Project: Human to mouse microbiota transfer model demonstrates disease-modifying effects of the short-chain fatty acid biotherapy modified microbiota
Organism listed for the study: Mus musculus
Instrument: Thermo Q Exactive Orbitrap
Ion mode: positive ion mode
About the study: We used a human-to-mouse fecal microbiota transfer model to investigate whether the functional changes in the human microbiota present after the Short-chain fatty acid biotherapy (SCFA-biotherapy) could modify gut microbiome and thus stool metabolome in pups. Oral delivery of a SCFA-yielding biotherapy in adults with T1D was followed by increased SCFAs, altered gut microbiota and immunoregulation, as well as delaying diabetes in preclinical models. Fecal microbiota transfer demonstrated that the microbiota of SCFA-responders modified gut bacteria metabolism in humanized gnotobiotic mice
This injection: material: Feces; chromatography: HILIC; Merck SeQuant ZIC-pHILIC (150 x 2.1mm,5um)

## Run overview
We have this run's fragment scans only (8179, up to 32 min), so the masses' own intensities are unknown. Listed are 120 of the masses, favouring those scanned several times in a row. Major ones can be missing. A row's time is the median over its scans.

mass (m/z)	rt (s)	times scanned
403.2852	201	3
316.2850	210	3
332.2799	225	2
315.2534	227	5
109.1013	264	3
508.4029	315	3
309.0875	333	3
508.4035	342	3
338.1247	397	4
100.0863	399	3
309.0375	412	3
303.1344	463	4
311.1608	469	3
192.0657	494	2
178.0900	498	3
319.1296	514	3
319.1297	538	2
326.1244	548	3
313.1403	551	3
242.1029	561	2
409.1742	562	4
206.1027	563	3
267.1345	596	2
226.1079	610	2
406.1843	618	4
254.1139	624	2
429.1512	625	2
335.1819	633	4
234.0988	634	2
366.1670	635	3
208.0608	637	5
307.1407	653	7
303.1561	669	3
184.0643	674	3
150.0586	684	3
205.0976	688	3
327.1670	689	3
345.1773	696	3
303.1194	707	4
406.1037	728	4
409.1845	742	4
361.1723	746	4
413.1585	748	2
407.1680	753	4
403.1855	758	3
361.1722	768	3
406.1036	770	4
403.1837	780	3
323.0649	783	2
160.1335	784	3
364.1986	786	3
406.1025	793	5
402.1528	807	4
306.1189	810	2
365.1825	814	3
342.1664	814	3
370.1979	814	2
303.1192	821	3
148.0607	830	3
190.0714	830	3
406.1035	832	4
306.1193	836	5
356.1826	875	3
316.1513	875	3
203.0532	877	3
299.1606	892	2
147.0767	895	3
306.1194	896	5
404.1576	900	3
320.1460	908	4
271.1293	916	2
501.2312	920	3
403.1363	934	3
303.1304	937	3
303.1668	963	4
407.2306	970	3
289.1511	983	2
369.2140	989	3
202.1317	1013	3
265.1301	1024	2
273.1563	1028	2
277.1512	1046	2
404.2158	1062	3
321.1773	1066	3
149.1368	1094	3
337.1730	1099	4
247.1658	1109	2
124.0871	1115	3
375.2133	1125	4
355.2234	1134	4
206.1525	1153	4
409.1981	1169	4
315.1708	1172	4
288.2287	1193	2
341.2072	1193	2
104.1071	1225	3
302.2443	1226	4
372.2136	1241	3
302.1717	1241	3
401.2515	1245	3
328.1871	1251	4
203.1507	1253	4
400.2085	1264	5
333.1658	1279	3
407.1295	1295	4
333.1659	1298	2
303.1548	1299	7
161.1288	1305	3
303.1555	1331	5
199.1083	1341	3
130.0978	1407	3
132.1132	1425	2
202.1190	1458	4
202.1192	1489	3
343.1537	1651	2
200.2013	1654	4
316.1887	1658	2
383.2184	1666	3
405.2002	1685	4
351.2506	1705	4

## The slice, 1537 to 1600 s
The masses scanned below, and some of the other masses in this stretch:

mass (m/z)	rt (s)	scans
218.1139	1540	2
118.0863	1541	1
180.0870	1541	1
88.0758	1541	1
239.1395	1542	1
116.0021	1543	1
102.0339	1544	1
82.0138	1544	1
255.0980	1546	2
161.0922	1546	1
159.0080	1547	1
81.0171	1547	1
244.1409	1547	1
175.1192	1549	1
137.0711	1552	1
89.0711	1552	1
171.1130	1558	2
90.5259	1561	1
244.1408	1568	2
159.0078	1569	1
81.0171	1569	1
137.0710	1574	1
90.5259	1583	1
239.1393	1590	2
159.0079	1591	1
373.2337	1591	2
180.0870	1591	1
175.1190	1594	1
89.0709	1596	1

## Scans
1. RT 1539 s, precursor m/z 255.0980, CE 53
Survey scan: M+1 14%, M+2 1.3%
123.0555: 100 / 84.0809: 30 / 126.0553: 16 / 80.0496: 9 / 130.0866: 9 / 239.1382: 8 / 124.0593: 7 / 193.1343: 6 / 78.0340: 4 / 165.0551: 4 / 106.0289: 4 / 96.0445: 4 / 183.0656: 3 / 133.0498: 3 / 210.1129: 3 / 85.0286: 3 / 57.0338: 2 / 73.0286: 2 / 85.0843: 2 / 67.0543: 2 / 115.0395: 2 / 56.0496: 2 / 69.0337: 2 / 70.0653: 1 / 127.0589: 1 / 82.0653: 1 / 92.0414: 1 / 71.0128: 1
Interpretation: C11H15N2O5, [M]+: Nicotinamide riboside or an isomer (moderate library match). NC(=O)c1ccc[n+](C2OC(CO)C(O)C2O)c1.
Peak assignments: 123.0555 C6H7N2O+ (loss of C5H8O4); 106.0289 C6H4NO+ (loss of C5H11NO4); 96.0445 C5H6NO+ (loss of C6H9NO4); 85.0286 C4H5O2+ (loss of C7H10N2O3); 80.0496 C5H6N+ (loss of C6H9NO5); 78.0340 C5H4N+ (loss of C6H11NO5); 73.0286 C3H5O2+ (loss of C8H10N2O3); 71.0128 C3H3O2+ (loss of C8H12N2O3); 69.0337 C4H5O+ (loss of C7H10N2O4); 57.0338 C3H5O+ (loss of C8H10N2O4)

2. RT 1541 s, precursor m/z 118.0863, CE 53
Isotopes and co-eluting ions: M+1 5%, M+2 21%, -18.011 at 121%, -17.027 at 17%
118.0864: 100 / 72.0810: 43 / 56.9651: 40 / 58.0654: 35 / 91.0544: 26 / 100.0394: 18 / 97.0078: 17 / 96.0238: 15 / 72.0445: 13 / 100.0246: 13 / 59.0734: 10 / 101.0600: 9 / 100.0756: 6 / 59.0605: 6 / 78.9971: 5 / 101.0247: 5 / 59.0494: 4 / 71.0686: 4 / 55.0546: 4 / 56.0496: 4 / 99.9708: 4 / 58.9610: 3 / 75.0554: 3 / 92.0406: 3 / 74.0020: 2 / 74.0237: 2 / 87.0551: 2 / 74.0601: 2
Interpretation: The ion is C5H12NO2+.

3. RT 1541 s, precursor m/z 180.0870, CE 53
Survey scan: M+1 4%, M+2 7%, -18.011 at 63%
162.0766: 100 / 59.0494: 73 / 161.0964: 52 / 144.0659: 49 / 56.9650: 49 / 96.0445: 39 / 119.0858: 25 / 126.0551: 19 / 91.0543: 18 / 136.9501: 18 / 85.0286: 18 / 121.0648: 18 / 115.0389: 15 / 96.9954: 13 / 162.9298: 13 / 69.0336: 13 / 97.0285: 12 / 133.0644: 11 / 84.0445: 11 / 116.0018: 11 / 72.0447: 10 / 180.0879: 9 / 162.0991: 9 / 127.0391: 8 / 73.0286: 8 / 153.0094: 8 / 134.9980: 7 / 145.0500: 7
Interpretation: Likely formula C6H13NO5 ([M+H]+, ion C6H14NO5+).
Peak assignments: 180.0879 precursor; 162.0766 C6H12NO4+ (loss of H2O); 145.0500 C6H9O4+ (loss of H2O + NH3); 144.0659 C6H10NO3+ (loss of 2 H2O); 127.0391 C6H7O3+ (loss of 2 H2O + NH3); 126.0551 C6H8NO2+ (loss of 3 H2O); 115.0389 C5H7O3+; 97.0285 C5H5O2+; 96.0445 C5H6NO+; 85.0286 C4H5O2+; 84.0445 C4H6NO+; 73.0286 C3H5O2+ (loss of C3H9NO3); 72.0447 C3H6NO+ (loss of C3H8O4); 69.0336 C4H5O+; 59.0494 C3H7O+ (loss of C3H7NO4)

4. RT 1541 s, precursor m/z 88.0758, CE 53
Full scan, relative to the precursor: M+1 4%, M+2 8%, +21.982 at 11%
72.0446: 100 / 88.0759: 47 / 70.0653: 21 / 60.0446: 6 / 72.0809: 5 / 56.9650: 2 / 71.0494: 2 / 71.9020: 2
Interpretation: Tentative composition C4H10NO+. The call may need more than this one scan.
Candidates for C4H9NO [M+H]+, with the chance of each: Dimethylacetamide, CC(=O)N(C)C 0.07; Isobutyramide, CC(C)C(N)=O 0.07; 1-amino-2-methylcyclopropan-1-ol, CC1CC1(N)O 0.04; 2-amino-2-methylcyclopropan-1-ol, CC1(N)CC1O 0.03; other 0.79
Peak assignments: 88.0759 precursor; 72.0446 C3H6NO+ (loss of CH4); 70.0653 C4H8N+ (loss of H2O); 60.0446 C2H6NO+ (loss of C2H4)

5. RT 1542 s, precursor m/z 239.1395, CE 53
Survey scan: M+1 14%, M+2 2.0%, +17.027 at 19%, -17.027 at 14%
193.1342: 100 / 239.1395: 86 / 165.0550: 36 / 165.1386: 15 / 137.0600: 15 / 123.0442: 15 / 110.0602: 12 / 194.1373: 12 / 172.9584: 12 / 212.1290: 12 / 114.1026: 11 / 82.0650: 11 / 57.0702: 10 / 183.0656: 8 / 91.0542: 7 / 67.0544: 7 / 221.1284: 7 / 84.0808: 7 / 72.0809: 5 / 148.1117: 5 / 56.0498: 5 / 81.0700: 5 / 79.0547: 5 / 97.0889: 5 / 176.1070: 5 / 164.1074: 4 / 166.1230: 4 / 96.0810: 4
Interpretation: The ion is C12H19N2O3+.
Peak assignments: 239.1395 precursor; 221.1284 C12H17N2O2+ (loss of H2O); 212.1290 C11H18NO3+ (loss of HCN); 193.1342 C11H17N2O+ (loss of CH2O2); 176.1070 C11H14NO+ (loss of CH5NO2); 165.1386 C10H17N2+ (loss of C2H2O3); 165.0550 C9H9O3+ (loss of C3H10N2); 148.1117 C10H14N+ (loss of C2H5NO3); 137.0600 C8H9O2+ (loss of C4H10N2O); 123.0442 C7H7O2+ (loss of C5H12N2O); 110.0602 C6H8NO+ (loss of C6H11NO2); 91.0542 C7H7+ (loss of C5H12N2O3); 84.0808 C5H10N+ (loss of C7H9NO3); 82.0650 C5H8N+ (loss of C7H11NO3); 81.0700 C6H9+ (loss of C6H10N2O3); 79.0547 C6H7+ (loss of C6H12N2O3); 72.0809 C4H10N+ (loss of C8H9NO3); 67.0544 C5H7+ (loss of C7H12N2O3); 57.0702 C4H9+ (loss of C8H10N2O3); 56.0498 C3H6N+ (loss of C9H13NO3)

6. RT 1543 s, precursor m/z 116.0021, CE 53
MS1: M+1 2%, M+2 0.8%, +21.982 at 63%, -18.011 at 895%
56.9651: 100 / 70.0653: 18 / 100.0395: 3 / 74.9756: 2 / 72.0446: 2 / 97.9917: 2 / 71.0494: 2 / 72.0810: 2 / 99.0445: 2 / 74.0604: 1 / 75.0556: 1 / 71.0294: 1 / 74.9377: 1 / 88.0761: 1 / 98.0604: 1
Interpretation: Reads as calcium adduct ion (CaC2H6NO2+).

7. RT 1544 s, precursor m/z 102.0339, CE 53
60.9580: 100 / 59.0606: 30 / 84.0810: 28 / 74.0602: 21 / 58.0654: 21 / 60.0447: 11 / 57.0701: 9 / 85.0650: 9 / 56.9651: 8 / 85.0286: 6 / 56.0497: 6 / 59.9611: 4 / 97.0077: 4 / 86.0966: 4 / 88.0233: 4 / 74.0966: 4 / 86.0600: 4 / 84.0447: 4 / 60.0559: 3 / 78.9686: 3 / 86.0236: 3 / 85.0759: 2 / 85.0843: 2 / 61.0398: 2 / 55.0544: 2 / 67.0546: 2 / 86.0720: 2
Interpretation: Unknown. The spectrum may be mixed.

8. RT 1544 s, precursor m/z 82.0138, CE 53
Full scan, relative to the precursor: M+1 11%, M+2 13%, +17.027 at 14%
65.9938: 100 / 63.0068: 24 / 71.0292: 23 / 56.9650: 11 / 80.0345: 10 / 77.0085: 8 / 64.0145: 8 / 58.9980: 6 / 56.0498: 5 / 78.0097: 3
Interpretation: Reads as magnesium adduct ion (MgC2H4NO+).

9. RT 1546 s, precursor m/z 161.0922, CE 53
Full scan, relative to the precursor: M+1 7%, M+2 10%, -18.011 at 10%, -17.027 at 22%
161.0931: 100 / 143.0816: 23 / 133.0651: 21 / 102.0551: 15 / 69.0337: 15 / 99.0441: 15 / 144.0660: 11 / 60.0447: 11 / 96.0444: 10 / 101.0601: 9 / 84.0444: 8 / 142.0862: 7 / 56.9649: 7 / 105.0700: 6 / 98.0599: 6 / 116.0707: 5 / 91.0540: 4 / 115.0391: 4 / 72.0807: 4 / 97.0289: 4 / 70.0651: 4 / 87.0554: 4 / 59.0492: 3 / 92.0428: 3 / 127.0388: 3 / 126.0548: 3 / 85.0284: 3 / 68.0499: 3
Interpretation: The ion is C6H13N2O3+.
Peak assignments: 161.0931 precursor; 144.0660 C6H10NO3+ (loss of NH3); 143.0816 C6H11N2O2+ (loss of H2O); 126.0548 C6H8NO2+ (loss of H2O + NH3); 116.0707 C5H10NO2+ (loss of CH3NO); 115.0391 C5H7O3+ (loss of CH6N2); 102.0551 C4H8NO2+ (loss of C2H5NO); 101.0601 C5H9O2+ (loss of CH4N2O); 99.0441 C5H7O2+ (loss of CH6N2O); 98.0599 C5H8NO+ (loss of CH5NO2); 97.0289 C5H5O2+; 96.0444 C5H6NO+; 87.0554 C3H7N2O+ (loss of C3H6O2); 85.0284 C4H5O2+ (loss of C2H8N2O); 84.0444 C4H6NO+ (loss of C2H7NO2); 72.0807 C4H10N+ (loss of C2H3NO3); 70.0651 C4H8N+ (loss of C2H5NO3); 69.0337 C4H5O+ (loss of C2H8N2O2); 68.0499 C4H6N+ (loss of C2H7NO3); 60.0447 C2H6NO+ (loss of C4H7NO2); 59.0492 C3H7O+ (loss of C3H6N2O2)

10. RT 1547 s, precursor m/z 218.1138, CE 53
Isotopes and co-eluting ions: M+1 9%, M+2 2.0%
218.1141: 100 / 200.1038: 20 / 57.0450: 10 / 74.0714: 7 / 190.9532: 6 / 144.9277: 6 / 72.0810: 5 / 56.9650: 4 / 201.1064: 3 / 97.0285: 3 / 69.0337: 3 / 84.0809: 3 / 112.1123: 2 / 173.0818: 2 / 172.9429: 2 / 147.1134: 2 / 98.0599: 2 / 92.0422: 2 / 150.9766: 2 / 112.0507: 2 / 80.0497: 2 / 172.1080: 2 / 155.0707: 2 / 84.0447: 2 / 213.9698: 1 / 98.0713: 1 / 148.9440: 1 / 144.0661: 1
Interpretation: Tentative composition C8H16N3O4+.
Peak assignments: 218.1141 precursor; 200.1038 C8H14N3O3+ (loss of H2O); 172.1080 C7H14N3O2+ (loss of CH2O2); 147.1134 C6H15N2O2+ (loss of C2HNO2); 144.0661 C6H10NO3+ (loss of C2H6N2O); 112.1123 C7H14N+ (loss of CH2N2O4); 112.0507 C4H6N3O+ (loss of C4H10O3); 98.0713 C4H8N3+ (loss of C4H8O4); 98.0599 C5H8NO+ (loss of C3H8N2O3); 97.0285 C5H5O2+ (loss of C3H11N3O2); 84.0809 C5H10N+ (loss of C3H6N2O4); 84.0447 C4H6NO+ (loss of C4H10N2O3); 80.0497 C5H6N+ (loss of C3H10N2O4); 72.0810 C4H10N+ (loss of C4H6N2O4); 69.0337 C4H5O+ (loss of C4H11N3O3); 57.0450 C2H5N2+ (loss of C6H11NO4)

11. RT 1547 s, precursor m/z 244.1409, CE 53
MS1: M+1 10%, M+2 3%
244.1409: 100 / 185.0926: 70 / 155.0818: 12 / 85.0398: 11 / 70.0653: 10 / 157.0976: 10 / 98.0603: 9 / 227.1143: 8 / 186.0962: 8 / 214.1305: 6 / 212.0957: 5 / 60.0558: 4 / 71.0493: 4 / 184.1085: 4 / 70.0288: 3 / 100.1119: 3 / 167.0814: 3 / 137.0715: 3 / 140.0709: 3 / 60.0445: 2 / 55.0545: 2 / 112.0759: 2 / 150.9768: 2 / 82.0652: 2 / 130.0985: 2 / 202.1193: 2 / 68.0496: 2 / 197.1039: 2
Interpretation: Likely formula C9H17N5O3 ([M+H]+, ion C9H18N5O3+).
Peak assignments: 244.1409 precursor; 227.1143 C9H15N4O3+ (loss of NH3); 214.1305 C8H16N5O2+ (loss of CH2O); 185.0926 C8H13N2O3+ (loss of CH5N3); 184.1085 C8H14N3O2+ (loss of CH4N2O); 167.0814 C8H11N2O2+ (loss of CH7N3O); 157.0976 C7H13N2O2+ (loss of C2H5N3O); 155.0818 C7H11N2O2+ (loss of C2H7N3O); 137.0715 C7H9N2O+ (loss of C2H9N3O2); 100.1119 C6H14N+ (loss of C3H4N4O3); 98.0603 C5H8NO+ (loss of C4H10N4O2); 85.0398 C3H5N2O+ (loss of C6H13N3O2); 71.0493 C4H7O+ (loss of C5H11N5O2); 70.0653 C4H8N+ (loss of C5H10N4O3); 70.0288 C3H4NO+ (loss of C6H14N4O2)

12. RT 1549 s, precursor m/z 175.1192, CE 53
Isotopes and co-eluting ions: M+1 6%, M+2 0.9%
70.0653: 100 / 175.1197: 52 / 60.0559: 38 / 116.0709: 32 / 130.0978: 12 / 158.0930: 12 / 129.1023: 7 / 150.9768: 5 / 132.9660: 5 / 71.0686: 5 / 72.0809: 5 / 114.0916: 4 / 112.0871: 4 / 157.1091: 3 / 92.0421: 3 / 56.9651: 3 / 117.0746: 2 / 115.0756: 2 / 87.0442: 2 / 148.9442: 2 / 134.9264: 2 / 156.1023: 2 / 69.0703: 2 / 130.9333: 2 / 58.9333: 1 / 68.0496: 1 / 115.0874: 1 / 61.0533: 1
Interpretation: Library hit: Arginine; C6H14N4O2; [M+H]+; N=C(N)NCCCC(N)C(=O)O. Regioisomers cannot be ruled out by MS2.
Peak assignments: 175.1197 precursor; 158.0930 C6H12N3O2+ (loss of NH3); 130.0978 C5H12N3O+ (loss of CH3NO); 116.0709 C5H10NO2+ (loss of CH5N3); 115.0874 C5H11N2O+ (loss of CH4N2O); 112.0871 C5H10N3+ (loss of CH5NO2); 72.0809 C4H10N+ (loss of C2H5N3O2); 70.0653 C4H8N+ (loss of C2H7N3O2)

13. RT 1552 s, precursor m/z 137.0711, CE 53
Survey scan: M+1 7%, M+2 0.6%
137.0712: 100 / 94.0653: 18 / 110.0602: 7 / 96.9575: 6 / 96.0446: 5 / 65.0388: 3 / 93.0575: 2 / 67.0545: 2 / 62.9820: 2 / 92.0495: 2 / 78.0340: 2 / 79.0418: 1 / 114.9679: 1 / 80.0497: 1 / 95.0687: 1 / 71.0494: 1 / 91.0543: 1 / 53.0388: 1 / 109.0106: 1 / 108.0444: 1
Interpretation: Putatively 1-Methylnicotinamide (C7H9N2O, [M]+): C[n+]1cccc(C(N)=O)c1.
Peak assignments: 137.0712 precursor; 110.0602 C6H8NO+ (loss of HCN); 108.0444 C6H6NO+ (loss of CH3N); 96.0446 C5H6NO+ (loss of C2H3N); 94.0653 C6H8N+ (loss of HNCO); 93.0575 C6H7N+•; 92.0495 C6H6N+ (loss of CH3NO); 80.0497 C5H6N+ (loss of C2H3NO); 78.0340 C5H4N+ (loss of C2H5NO); 67.0545 C5H7+ (loss of C2H2N2O); 65.0388 C5H5+ (loss of C2H4N2O); 53.0388 C4H5+ (loss of C3H4N2O)

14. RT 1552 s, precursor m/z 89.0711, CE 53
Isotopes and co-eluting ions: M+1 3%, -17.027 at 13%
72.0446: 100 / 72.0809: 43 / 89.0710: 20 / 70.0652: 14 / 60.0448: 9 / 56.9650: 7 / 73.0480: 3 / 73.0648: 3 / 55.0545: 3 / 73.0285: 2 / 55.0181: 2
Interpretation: Likely formula C3H8N2O ([M+H]+, ion C3H9N2O+).
Candidates for C3H8N2O [M+H]+, with the chance of each: beta-alaninamide, NCCC(N)=O 0.20; other 0.80
Peak assignments: 89.0710 precursor; 72.0446 C3H6NO+ (loss of NH3); 60.0448 C2H6NO+ (loss of CH3N)

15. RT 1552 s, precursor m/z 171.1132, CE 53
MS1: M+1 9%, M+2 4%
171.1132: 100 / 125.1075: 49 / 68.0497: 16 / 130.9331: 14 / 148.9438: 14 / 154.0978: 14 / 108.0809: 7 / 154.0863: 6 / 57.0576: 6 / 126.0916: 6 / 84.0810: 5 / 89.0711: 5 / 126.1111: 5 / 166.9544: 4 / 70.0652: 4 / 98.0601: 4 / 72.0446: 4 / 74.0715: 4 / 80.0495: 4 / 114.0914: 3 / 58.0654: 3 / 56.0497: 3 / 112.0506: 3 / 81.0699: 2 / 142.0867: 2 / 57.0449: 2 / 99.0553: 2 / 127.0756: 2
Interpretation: The ion is C8H15N2O2+. Class: Carboxylic acids and derivatives.
Peak assignments: 171.1132 precursor; 154.0863 C8H12NO2+ (loss of NH3); 142.0867 C7H12NO2+ (loss of CH3N); 127.0756 C7H11O2+ (loss of CH4N2); 126.0916 C7H12NO+ (loss of CH3NO); 125.1075 C7H13N2+ (loss of CH2O2); 114.0914 C6H12NO+ (loss of C2H3NO); 108.0809 C7H10N+ (loss of CH5NO2); 99.0553 C4H7N2O+ (loss of C4H8O); 98.0601 C5H8NO+ (loss of C3H7NO); 89.0711 C3H9N2O+ (loss of C5H6O); 84.0810 C5H10N+ (loss of C3H5NO2); 81.0699 C6H9+ (loss of C2H6N2O2); 80.0495 C5H6N+ (loss of C3H9NO2); 72.0446 C3H6NO+ (loss of C5H9NO); 70.0652 C4H8N+ (loss of C4H7NO2); 68.0497 C4H6N+ (loss of C4H9NO2); 58.0654 C3H8N+ (loss of C5H7NO2); 57.0449 C2H5N2+ (loss of C6H10O2); 56.0497 C3H6N+ (loss of C5H9NO2)

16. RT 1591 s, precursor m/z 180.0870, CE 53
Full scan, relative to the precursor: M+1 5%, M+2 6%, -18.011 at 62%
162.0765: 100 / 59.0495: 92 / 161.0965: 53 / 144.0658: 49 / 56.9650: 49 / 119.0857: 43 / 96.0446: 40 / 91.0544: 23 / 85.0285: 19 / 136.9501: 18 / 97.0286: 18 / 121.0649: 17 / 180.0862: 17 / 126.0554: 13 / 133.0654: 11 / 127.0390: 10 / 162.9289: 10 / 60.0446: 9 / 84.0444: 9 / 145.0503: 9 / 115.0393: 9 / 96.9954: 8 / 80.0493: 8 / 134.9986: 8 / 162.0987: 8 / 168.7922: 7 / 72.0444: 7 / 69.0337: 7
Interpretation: Likely formula C6H13NO5 ([M+H]+, ion C6H14NO5+).
Peak assignments: 180.0862 precursor; 162.0765 C6H12NO4+ (loss of H2O); 145.0503 C6H9O4+ (loss of H2O + NH3); 144.0658 C6H10NO3+ (loss of 2 H2O); 127.0390 C6H7O3+ (loss of 2 H2O + NH3); 126.0554 C6H8NO2+ (loss of 3 H2O); 115.0393 C5H7O3+; 97.0286 C5H5O2+; 96.0446 C5H6NO+; 85.0285 C4H5O2+; 84.0444 C4H6NO+; 80.0493 C5H6N+; 72.0444 C3H6NO+ (loss of C3H8O4); 69.0337 C4H5O+; 60.0446 C2H6NO+ (loss of C4H8O4); 59.0495 C3H7O+ (loss of C3H7NO4)

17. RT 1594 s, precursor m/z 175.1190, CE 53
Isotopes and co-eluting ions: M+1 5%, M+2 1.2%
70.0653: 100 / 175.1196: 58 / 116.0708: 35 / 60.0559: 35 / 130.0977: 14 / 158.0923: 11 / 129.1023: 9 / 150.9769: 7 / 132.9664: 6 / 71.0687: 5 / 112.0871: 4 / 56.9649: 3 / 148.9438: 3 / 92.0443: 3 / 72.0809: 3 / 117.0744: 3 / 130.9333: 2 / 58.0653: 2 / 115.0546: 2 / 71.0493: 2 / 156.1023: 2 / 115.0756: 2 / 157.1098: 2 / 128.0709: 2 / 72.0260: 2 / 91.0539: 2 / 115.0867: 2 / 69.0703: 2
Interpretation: [M+H]+, C6H14N4O2, N=C(N)NCCCC(N)C(=O)O, Arginine [level 2] Isomers are not excluded.
Peak assignments: 175.1196 precursor; 158.0923 C6H12N3O2+ (loss of NH3); 130.0977 C5H12N3O+ (loss of CH3NO); 116.0708 C5H10NO2+ (loss of CH5N3); 112.0871 C5H10N3+ (loss of CH5NO2); 72.0809 C4H10N+ (loss of C2H5N3O2); 71.0493 C4H7O+ (loss of C2H8N4O); 70.0653 C4H8N+ (loss of C2H7N3O2)

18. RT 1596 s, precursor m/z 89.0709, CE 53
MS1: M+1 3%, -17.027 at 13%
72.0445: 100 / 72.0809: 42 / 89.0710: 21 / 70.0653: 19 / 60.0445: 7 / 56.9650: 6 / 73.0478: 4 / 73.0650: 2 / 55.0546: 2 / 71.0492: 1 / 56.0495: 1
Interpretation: Likely formula C3H8N2O ([M+H]+, ion C3H9N2O+).
Candidates for C3H8N2O [M+H]+, with the chance of each: beta-alaninamide, NCCC(N)=O 0.20; other 0.80
Peak assignments: 89.0710 precursor; 72.0445 C3H6NO+ (loss of NH3); 60.0445 C2H6NO+ (loss of CH3N)

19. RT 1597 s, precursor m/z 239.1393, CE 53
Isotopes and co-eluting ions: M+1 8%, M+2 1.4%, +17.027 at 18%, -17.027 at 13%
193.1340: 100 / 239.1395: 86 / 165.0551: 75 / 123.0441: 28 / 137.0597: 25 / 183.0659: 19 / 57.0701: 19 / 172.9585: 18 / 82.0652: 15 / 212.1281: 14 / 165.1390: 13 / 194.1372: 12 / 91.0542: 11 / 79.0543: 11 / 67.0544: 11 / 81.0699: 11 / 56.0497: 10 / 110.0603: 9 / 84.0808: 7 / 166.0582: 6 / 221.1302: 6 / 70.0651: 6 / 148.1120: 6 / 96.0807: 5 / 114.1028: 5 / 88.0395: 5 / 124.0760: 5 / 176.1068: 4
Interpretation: The ion is C12H19N2O3+.
Peak assignments: 239.1395 precursor; 212.1281 C11H18NO3+ (loss of HCN); 193.1340 C11H17N2O+ (loss of CH2O2); 176.1068 C11H14NO+ (loss of CH5NO2); 165.1390 C10H17N2+ (loss of C2H2O3); 165.0551 C9H9O3+ (loss of C3H10N2); 148.1120 C10H14N+ (loss of C2H5NO3); 137.0597 C8H9O2+ (loss of C4H10N2O); 124.0760 C7H10NO+ (loss of C5H9NO2); 123.0441 C7H7O2+ (loss of C5H12N2O); 110.0603 C6H8NO+ (loss of C6H11NO2); 96.0807 C6H10N+ (loss of C6H9NO3); 91.0542 C7H7+ (loss of C5H12N2O3); 88.0395 C3H6NO2+ (loss of C9H13NO); 84.0808 C5H10N+ (loss of C7H9NO3); 82.0652 C5H8N+ (loss of C7H11NO3); 81.0699 C6H9+ (loss of C6H10N2O3); 79.0543 C6H7+ (loss of C6H12N2O3); 70.0651 C4H8N+ (loss of C8H11NO3); 67.0544 C5H7+ (loss of C7H12N2O3); 57.0701 C4H9+ (loss of C8H10N2O3); 56.0497 C3H6N+ (loss of C9H13NO3)

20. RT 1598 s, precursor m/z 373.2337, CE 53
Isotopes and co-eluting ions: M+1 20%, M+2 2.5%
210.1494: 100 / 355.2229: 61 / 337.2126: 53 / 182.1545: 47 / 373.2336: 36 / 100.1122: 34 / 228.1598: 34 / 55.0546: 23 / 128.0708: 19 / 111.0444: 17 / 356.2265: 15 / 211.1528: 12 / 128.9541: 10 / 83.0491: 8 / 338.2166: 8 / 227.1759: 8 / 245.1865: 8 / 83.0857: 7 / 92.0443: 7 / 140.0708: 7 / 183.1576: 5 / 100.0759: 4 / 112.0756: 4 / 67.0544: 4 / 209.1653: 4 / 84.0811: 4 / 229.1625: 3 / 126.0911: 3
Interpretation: Likely formula C18H32N2O6 ([M+H]+, ion C18H33N2O6+).
Candidates for C18H32N2O6 [M+H]+, with the chance of each: O=C(O)CCCCC(=O)NCCCCCCNC(=O)CCCCC(=O)O 0.62; other 0.38
Peak assignments: 373.2336 precursor; 355.2229 C18H31N2O5+ (loss of H2O); 337.2126 C18H29N2O4+ (loss of 2 H2O); 245.1865 C12H25N2O3+ (loss of C6H8O3); 228.1598 C12H22NO3+ (loss of C6H11NO3); 227.1759 C12H23N2O2+ (loss of C6H10O4); 210.1494 C12H20NO2+ (loss of C6H13NO4); 182.1545 C11H20NO+ (loss of C7H13NO5); 140.0708 C7H10NO2+; 128.0708 C6H10NO2+; 111.0444 C6H7O2+; 100.1122 C6H14N+; 100.0759 C5H10NO+; 83.0857 C6H11+; 83.0491 C5H7O+; 55.0546 C4H7+

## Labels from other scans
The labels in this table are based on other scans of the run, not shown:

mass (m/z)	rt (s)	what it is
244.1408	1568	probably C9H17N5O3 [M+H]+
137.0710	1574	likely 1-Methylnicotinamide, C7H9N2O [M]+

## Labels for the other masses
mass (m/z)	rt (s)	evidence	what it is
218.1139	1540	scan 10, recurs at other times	tentatively C8H16N3O4+ (perhaps background, or a peak's tail)
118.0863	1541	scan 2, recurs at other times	probably C5H12NO2+ (perhaps background, or a peak's tail)
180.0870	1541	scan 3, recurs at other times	probably C6H13NO5 [M+H]+ (perhaps background, or a peak's tail)
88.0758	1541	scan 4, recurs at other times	tentatively C4H10NO+ (perhaps background, or a peak's tail)
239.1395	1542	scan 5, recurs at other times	C12H19N2O3+ (perhaps background, or a peak's tail)
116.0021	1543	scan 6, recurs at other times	probably a calcium adduct ion (perhaps background, or a peak's tail)
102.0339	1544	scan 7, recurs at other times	unknown (perhaps background, or a peak's tail)
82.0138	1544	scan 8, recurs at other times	probably a magnesium adduct ion (perhaps background, or a peak's tail)
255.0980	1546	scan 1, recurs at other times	tentatively Nicotinamide riboside or an isomer, C11H15N2O5 [M]+ (perhaps background, or a peak's tail)
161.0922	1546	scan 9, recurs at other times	C6H13N2O3+ (perhaps background, or a peak's tail)
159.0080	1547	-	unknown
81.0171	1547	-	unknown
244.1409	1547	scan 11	probably C9H17N5O3 [M+H]+
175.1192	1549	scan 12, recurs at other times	putatively Arginine, C6H14N4O2 [M+H]+ (perhaps background, or a peak's tail)
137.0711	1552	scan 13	putatively 1-Methylnicotinamide, C7H9N2O [M]+
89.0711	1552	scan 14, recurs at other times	probably C3H8N2O [M+H]+ (perhaps background, or a peak's tail)
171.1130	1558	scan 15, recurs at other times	C8H15N2O2+ (perhaps background, or a peak's tail)
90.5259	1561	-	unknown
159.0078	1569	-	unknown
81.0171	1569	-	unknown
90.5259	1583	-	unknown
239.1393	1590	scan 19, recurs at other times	C12H19N2O3+ (perhaps background, or a peak's tail)
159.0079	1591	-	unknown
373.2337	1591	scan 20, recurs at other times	probably C18H32N2O6 [M+H]+ (perhaps background, or a peak's tail)
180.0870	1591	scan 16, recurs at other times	probably C6H13NO5 [M+H]+ (perhaps background, or a peak's tail)
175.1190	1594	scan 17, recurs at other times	putatively Arginine, C6H14N4O2 [M+H]+ (perhaps background, or a peak's tail)
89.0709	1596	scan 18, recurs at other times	probably C3H8N2O [M+H]+ (perhaps background, or a peak's tail)